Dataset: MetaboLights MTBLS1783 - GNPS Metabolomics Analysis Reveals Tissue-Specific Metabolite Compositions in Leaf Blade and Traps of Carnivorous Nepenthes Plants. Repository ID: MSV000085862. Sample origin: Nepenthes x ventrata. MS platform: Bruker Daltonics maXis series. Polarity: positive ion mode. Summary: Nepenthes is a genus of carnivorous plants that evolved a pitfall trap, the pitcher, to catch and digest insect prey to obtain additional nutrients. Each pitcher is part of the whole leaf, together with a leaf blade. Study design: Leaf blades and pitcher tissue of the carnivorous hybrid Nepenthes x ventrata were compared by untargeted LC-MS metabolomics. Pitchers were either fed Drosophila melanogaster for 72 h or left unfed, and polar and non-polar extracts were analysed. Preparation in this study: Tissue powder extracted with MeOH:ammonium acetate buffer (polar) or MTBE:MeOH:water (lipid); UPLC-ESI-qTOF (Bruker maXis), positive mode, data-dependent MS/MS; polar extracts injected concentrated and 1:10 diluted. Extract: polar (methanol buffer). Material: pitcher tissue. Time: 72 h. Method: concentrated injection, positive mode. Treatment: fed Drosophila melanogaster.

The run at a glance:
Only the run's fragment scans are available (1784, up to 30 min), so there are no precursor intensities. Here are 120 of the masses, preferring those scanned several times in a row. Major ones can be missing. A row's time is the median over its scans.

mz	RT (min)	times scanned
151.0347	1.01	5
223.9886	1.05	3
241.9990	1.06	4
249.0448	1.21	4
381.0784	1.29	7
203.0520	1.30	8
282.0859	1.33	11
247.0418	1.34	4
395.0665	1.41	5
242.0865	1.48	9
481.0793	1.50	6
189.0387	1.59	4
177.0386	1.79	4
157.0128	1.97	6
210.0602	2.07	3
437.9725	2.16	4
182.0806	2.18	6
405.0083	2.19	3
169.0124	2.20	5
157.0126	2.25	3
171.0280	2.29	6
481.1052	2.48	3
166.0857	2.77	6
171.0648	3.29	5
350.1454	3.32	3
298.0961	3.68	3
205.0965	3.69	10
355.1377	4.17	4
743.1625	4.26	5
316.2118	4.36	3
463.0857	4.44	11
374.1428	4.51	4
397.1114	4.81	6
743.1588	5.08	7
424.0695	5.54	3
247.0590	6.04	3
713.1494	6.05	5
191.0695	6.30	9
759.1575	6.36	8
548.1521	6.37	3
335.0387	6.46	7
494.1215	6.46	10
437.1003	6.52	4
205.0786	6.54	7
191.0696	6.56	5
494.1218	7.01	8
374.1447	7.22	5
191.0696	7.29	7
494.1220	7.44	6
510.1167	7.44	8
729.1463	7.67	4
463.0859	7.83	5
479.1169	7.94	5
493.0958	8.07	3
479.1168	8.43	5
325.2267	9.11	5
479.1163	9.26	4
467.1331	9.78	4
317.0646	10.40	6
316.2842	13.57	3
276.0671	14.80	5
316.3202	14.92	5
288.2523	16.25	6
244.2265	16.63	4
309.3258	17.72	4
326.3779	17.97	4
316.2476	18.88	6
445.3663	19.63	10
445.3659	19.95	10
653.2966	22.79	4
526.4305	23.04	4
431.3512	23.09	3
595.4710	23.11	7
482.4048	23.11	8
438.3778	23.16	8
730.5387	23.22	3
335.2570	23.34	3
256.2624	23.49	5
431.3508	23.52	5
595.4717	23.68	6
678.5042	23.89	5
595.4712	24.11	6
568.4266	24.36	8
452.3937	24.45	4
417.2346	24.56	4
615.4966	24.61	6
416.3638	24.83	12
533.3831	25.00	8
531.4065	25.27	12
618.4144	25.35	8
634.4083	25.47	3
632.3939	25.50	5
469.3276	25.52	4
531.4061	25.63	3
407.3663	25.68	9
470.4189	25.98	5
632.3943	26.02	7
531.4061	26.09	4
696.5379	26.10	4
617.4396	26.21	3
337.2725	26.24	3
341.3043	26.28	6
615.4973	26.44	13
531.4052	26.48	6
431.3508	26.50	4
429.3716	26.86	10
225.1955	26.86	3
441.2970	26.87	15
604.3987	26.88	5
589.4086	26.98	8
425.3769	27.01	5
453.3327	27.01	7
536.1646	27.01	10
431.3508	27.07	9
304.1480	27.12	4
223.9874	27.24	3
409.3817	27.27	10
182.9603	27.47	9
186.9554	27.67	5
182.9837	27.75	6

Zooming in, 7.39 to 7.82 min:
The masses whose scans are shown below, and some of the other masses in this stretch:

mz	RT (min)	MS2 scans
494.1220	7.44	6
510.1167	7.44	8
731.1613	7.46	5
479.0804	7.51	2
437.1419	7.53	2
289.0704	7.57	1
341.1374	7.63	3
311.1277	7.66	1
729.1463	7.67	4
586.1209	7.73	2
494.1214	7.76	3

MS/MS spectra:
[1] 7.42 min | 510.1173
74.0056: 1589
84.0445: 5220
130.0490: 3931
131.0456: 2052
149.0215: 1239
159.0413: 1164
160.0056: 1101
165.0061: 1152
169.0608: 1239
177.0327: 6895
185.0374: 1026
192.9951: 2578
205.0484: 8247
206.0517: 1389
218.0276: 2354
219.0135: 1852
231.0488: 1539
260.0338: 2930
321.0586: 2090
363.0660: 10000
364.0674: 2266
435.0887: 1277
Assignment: Fragments with one fitting formula: 130.0490 C5H8NO3+, 84.0445 C4H6NO+. Possible markers: 84.0445 (glutamate or glutamine fragment). No confident formula. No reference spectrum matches.

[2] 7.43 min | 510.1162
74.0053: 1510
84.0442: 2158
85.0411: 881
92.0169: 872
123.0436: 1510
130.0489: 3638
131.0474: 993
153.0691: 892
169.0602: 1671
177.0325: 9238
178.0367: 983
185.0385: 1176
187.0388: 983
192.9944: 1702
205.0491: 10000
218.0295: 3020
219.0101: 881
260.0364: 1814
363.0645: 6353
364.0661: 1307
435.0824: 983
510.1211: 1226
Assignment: Fragments with one fitting formula: 169.0602 C7H9N2O3+, 130.0489 C5H8NO3+, 84.0442 C4H6NO+. Possible markers: 84.0442 (glutamate or glutamine fragment). Ranked ion formulas (unconfirmed): C21H24N3O10S+ 0.11. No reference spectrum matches.

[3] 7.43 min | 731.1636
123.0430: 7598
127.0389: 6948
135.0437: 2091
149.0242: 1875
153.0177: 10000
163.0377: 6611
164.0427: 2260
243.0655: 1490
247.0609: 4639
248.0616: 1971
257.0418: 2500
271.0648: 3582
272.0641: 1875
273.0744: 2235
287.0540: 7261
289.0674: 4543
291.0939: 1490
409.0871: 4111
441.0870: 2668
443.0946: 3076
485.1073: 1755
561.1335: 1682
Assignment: Ion formula probably C30H35O21+. This scan alone may not settle the call.
Assigned peaks: 123.0430 C7H7O2+ | 127.0389 C6H7O3+ | 135.0437 C8H7O2+ | 153.0177 C7H5O4+ | 163.0377 C9H7O3+ | 243.0655 C14H11O4+ | 271.0648 C8H15O10+ | 273.0744 C15H13O5+ | 287.0540 C15H11O6+ | 441.0870 C15H21O15+ | 443.0946 C22H19O10+ | 485.1073 C24H21O11+

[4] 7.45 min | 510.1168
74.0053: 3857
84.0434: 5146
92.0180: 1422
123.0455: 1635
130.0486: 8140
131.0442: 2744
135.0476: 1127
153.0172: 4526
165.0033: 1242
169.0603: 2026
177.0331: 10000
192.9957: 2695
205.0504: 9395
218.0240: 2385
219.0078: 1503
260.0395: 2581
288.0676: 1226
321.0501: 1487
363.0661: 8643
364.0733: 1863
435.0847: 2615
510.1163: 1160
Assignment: Mass differences fit C2H5NO2 to 435.0847. Fragments with one fitting formula: 169.0603 C7H9N2O3+. Ranked ion formulas (unconfirmed): C25H19F3N5O2S+ 0.10. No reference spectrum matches.

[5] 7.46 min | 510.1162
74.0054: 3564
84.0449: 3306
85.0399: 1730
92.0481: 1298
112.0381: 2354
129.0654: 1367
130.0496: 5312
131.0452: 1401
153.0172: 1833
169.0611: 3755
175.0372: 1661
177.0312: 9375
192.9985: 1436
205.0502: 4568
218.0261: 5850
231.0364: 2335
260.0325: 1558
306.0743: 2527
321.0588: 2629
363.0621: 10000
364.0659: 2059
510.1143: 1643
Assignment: Fragments with one fitting formula: 130.0496 C5H8NO3+, 129.0654 C5H9N2O2+, 85.0399 C3H5N2O+, 84.0449 C4H6NO+. Possible markers: 84.0449 (glutamate or glutamine fragment). Ranked ion formulas (unconfirmed): C21H24N3O10S+ 0.11. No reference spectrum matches.

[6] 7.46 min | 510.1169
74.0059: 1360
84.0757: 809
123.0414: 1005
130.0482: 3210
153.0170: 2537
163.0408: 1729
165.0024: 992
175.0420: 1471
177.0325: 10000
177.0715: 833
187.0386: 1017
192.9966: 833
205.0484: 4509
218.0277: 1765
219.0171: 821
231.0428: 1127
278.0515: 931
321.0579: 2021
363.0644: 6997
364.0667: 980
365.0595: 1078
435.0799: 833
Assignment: No confident formula. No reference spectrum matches.

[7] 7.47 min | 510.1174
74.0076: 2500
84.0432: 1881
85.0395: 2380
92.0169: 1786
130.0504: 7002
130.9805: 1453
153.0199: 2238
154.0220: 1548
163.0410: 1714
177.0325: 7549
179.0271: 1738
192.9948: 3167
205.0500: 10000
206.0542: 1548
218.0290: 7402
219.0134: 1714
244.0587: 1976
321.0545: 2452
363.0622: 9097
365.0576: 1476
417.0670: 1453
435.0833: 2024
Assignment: Fragments with one fitting formula: 85.0395 C3H5N2O+. No confident formula. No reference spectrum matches.

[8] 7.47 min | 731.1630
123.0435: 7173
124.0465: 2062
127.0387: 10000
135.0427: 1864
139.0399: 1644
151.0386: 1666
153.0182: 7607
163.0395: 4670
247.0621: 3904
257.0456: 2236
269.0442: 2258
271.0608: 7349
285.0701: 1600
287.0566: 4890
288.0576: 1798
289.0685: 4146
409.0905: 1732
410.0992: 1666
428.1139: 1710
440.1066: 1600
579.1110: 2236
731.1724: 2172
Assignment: Ion formula probably C30H35O21+.
Assigned peaks: 123.0435 C7H7O2+ | 127.0387 C6H7O3+ | 151.0386 C8H7O3+ | 153.0182 C7H5O4+ | 163.0395 C9H7O3+ | 269.0442 C15H9O5+ | 271.0608 C15H11O5+ | 409.0905 C22H17O8+ | 410.0992 C22H18O8+• | 428.1139 C15H24O14+• | 579.1110 C29H23O13+ | 731.1724 C30H35O21+ (precursor)

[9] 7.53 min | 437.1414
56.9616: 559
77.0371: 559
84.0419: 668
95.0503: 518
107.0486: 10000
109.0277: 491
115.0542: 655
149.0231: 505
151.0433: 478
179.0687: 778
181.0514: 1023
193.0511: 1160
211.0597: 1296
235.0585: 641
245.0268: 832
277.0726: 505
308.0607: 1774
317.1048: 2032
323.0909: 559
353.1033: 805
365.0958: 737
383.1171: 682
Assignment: Ion formula probably C21H25O10+.
Assigned peaks: 107.0486 C7H7O+ | 109.0277 C6H5O2+ | 115.0542 C9H7+ | 149.0231 C8H5O3+ | 211.0597 C10H11O5+ | 235.0585 C12H11O5+ | 323.0909 C19H15O5+
Ranked candidates for C21H24O10 [M+H]+: Phloridzin, O=C(CCc1ccc(O)cc1)c1c(O)cc(O)cc1OC1OC(CO)C(O)C(O)C1O: 26% | Nothofagin, O=C(CCc1ccc(O)cc1)c1c(O)cc(O)c(C2OC(CO)C(O)C(O)C2O)c1O: 6% | other: 68%

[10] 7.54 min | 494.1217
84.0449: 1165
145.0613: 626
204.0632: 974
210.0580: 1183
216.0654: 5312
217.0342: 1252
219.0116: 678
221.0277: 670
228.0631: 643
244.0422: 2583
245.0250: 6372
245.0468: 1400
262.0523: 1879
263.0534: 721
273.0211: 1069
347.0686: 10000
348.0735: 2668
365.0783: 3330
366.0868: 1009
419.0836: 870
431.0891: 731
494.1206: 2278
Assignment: C21H24N3O9S+; most likely C21H23N3O9S as [M+H]+. No structure assigned. Likely class: Carboxylic acids and derivatives.
Assigned peaks: 84.0449 C4H6NO+ | 145.0613 C5H9N2O3+ | 210.0580 C10H12NO2S+ | 217.0342 C8H9O7+ | 244.0422 C13H10NO2S+ | 245.0468 C10H13O5S+ | 262.0523 C13H12NO3S+ | 273.0211 C14H9O4S+ | 347.0686 C16H15N2O5S+ | 365.0783 C16H17N2O6S+ | 366.0868 C16H18N2O6S+• | 431.0891 C20H19N2O7S+ | 494.1206 C21H24N3O9S+ (precursor)
Ranked candidates for C21H23N3O9S [M+H]+: CC1=C(SCC(NC(=O)CCC(N)C(=O)O)C(=O)NCC(=O)O)C(=O)c2c(O)cccc2C1=O: 50% | other: 50%

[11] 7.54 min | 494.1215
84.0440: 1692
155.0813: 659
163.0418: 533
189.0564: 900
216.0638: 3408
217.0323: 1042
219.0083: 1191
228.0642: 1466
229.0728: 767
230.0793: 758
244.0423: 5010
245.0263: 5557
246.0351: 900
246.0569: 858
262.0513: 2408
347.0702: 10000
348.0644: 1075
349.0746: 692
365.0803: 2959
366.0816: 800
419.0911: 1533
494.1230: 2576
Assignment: C21H24N3O9S+; most likely C21H23N3O9S as [M+H]+. No structure assigned. Likely class: Carboxylic acids and derivatives.
Assigned peaks: 84.0440 C4H6NO+ | 155.0813 C7H11N2O2+ | 163.0418 C6H11O3S+ | 216.0638 C4H14N3O5S+ | 219.0083 C9H5N3O2S+• | 230.0793 C5H16N3O5S+ | 244.0423 C13H10NO2S+ | 245.0263 C13H9O3S+ | 246.0351 C7H8N3O7+ | 347.0702 C16H15N2O5S+ | 348.0644 C15H14N3O5S+ | 365.0803 C16H17N2O6S+ | 419.0911 C19H19N2O7S+ | 494.1230 C21H24N3O9S+ (precursor)
Ranked candidates for C21H23N3O9S [M+H]+: CC1=C(SCC(NC(=O)CCC(N)C(=O)O)C(=O)NCC(=O)O)C(=O)c2c(O)cccc2C1=O: 50% | other: 50%

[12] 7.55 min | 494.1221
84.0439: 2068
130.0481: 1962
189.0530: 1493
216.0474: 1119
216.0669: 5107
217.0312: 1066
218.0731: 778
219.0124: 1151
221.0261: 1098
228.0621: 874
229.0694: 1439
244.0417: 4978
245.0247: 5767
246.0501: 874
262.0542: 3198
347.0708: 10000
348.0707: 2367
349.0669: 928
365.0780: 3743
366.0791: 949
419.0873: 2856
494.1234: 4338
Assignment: C21H24N3O9S+; most likely C21H23N3O9S as [M+H]+. No structure assigned.
Assigned peaks: 84.0439 C4H6NO+ | 189.0530 C9H7N3O2+• | 216.0474 C12H10NOS+ | 216.0669 C15H8N2+• | 217.0312 C12H9O2S+ | 219.0124 C7H7O8+ | 221.0261 C11H9O3S+ | 229.0694 C10H13O6+ | 246.0501 C11H8N3O4+ | 262.0542 C9H12NO8+ | 347.0708 C19H13N3O2S+• | 348.0707 C16H14NO8+ | 349.0669 C15H13N2O8+ | 365.0780 C16H17N2O6S+ | 494.1234 C21H24N3O9S+ (precursor)
Ranked candidates for C21H23N3O9S [M+H]+: CC1=C(SCC(NC(=O)CCC(N)C(=O)O)C(=O)NCC(=O)O)C(=O)c2c(O)cccc2C1=O: 50% | other: 50%

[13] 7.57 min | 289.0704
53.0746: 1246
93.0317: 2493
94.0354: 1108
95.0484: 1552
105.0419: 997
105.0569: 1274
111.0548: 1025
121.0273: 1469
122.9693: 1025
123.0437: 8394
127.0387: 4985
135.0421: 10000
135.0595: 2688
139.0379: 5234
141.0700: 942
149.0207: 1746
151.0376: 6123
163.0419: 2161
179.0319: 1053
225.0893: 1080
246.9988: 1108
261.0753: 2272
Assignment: The ion is C15H13O6+. This scan alone may not settle the call.

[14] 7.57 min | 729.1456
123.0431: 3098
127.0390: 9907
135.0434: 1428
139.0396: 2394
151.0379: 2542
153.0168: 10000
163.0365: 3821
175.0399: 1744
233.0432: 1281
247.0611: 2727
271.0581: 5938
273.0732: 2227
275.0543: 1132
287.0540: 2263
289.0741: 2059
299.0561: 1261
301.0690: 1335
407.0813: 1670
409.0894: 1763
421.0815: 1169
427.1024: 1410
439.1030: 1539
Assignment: Ion formula probably C37H29O16+. This scan alone may not settle the call.

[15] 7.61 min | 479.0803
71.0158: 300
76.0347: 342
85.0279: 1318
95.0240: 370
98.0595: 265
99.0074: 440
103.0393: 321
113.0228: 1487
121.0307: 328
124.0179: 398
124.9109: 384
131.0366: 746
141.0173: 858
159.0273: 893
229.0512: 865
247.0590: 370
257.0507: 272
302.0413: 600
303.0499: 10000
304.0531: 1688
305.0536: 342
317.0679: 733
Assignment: [M+H]+ of C21H18O13; probably Quercetin-3-O-glucuronide, O=C(O)C1OC(Oc2c(-c3ccc(O)c(O)c3)oc3cc(O)cc(O)c3c2=O)C(O)C(O)C1O or a near isomer. Likely class: Flavonoids.
Assigned peaks: 85.0279 C4H5O2+ | 99.0074 C4H3O3+ | 113.0228 C5H5O3+ | 141.0173 C6H5O4+ | 303.0499 C15H11O7+

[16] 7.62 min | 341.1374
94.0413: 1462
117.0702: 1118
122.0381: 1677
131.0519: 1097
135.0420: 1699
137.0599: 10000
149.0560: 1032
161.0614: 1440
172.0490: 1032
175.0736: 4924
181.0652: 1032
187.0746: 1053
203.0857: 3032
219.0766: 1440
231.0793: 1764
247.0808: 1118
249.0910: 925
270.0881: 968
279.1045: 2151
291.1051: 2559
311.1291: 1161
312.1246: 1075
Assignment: The ion is C20H21O5+.

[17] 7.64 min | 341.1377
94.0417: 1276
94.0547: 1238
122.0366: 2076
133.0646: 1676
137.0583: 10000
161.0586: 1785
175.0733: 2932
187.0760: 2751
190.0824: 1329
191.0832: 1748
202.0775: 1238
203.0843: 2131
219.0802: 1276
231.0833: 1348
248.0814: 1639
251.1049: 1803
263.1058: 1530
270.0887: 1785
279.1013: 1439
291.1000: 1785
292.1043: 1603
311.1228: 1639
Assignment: The ion is C20H21O5+.

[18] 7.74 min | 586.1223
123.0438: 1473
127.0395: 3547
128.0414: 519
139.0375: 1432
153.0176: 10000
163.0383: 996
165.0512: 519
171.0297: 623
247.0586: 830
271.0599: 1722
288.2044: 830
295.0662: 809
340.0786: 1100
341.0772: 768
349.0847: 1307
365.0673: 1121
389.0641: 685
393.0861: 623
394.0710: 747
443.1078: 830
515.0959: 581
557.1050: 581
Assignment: Ion formula probably C24H28NO14S+. This scan alone may not settle the call.
Assigned peaks: 123.0438 C7H7O2+ | 127.0395 C6H7O3+ | 153.0176 C7H5O4+ | 163.0383 C9H7O3+ | 247.0586 C13H11O5+ | 271.0599 C15H11O5+ | 295.0662 C10H15O10+ | 340.0786 C22H14NOS+ | 365.0673 C17H17O7S+ | 389.0641 C22H13O7+

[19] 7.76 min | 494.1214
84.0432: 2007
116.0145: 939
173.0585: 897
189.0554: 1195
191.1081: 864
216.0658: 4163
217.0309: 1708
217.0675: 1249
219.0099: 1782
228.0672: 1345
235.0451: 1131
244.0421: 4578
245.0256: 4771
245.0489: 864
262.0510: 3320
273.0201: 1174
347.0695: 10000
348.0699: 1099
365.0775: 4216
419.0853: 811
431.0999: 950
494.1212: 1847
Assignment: C21H24N3O9S+; most likely C21H23N3O9S as [M+H]+. No structure assigned.
Assigned peaks: 84.0432 C4H6NO+ | 173.0585 C11H9O2+ | 216.0658 C12H10NO3+ | 217.0309 C12H9O2S+ | 219.0099 C11H7O3S+ | 235.0451 C8H11O8+ | 244.0421 C13H10NO2S+ | 245.0256 C13H9O3S+ | 273.0201 C14H9O4S+ | 347.0695 C16H15N2O5S+ | 348.0699 C16H14NO8+ | 365.0775 C19H13N2O6+ | 494.1212 C21H24N3O9S+ (precursor)
Ranked candidates for C21H23N3O9S [M+H]+: CC1=C(SCC(NC(=O)CCC(N)C(=O)O)C(=O)NCC(=O)O)C(=O)c2c(O)cccc2C1=O: 50% | other: 50%

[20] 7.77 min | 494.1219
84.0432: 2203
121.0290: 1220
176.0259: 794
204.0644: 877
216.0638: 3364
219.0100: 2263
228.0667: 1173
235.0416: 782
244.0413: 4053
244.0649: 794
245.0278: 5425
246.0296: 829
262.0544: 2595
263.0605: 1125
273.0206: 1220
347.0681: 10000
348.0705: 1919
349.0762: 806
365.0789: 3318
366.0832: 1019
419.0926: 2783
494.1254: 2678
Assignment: C21H24N3O9S+; most likely C21H23N3O9S as [M+H]+. No structure assigned.
Assigned peaks: 121.0290 C7H5O2+ | 204.0644 C11H10NO3+ | 216.0638 C4H14N3O5S+ | 219.0100 C11H7O3S+ | 235.0416 C12H11O3S+ | 244.0649 C6H14NO9+ | 245.0278 C9H9O8+ | 262.0544 C9H12NO8+ | 273.0206 C14H9O4S+ | 347.0681 C16H15N2O5S+ | 365.0789 C16H17N2O6S+ | 494.1254 C21H24N3O9S+ (precursor)
Ranked candidates for C21H23N3O9S [M+H]+: CC1=C(SCC(NC(=O)CCC(N)C(=O)O)C(=O)NCC(=O)O)C(=O)c2c(O)cccc2C1=O: 50% | other: 50%

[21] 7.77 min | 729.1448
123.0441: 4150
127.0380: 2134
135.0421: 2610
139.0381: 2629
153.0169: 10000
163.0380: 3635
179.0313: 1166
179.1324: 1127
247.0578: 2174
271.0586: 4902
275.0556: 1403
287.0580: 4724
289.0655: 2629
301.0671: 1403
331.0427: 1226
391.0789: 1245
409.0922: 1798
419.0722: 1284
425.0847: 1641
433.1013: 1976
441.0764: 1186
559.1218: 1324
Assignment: C37H29O16+; most likely C37H28O16 as [M+H]+. No structure assigned.
Assigned peaks: 123.0441 C7H7O2+ | 127.0380 C6H7O3+ | 139.0381 C7H7O3+ | 153.0169 C7H5O4+ | 163.0380 C9H7O3+ | 271.0586 C15H11O5+ | 275.0556 C14H11O6+ | 331.0427 C16H11O8+ | 391.0789 C22H15O7+ | 409.0922 C22H17O8+ | 425.0847 C22H17O9+ | 559.1218 C30H23O11+

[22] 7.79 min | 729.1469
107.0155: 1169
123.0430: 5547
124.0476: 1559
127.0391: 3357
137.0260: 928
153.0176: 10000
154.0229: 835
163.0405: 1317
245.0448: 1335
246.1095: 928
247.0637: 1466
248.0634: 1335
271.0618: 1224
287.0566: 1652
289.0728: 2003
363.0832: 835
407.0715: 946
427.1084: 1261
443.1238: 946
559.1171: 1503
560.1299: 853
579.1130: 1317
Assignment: C37H29O16+; most likely C37H28O16 as [M+H]+. No structure assigned. This scan alone may not settle the call.
Assigned peaks: 123.0430 C7H7O2+ | 127.0391 C6H7O3+ | 153.0176 C7H5O4+ | 245.0448 C13H9O5+ | 579.1130 C29H23O13+

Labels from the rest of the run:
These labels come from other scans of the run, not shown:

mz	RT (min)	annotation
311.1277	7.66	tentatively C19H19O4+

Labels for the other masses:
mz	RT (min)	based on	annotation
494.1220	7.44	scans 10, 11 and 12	probably C21H23N3O9S [M+H]+
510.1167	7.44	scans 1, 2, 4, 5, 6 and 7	unassigned
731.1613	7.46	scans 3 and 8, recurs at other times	tentatively C30H35O21+ (perhaps background, or a peak's tail)
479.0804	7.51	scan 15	likely Quercetin-3-O-glucuronide or an isomer, C21H18O13 [M+H]+
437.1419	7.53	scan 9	tentatively C21H25O10+
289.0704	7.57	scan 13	probably C15H13O6+
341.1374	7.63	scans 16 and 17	probably C20H21O5+
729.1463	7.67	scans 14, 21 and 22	probably C37H28O16 [M+H]+
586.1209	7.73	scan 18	tentatively C24H28NO14S+
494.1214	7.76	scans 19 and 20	probably C21H23N3O9S [M+H]+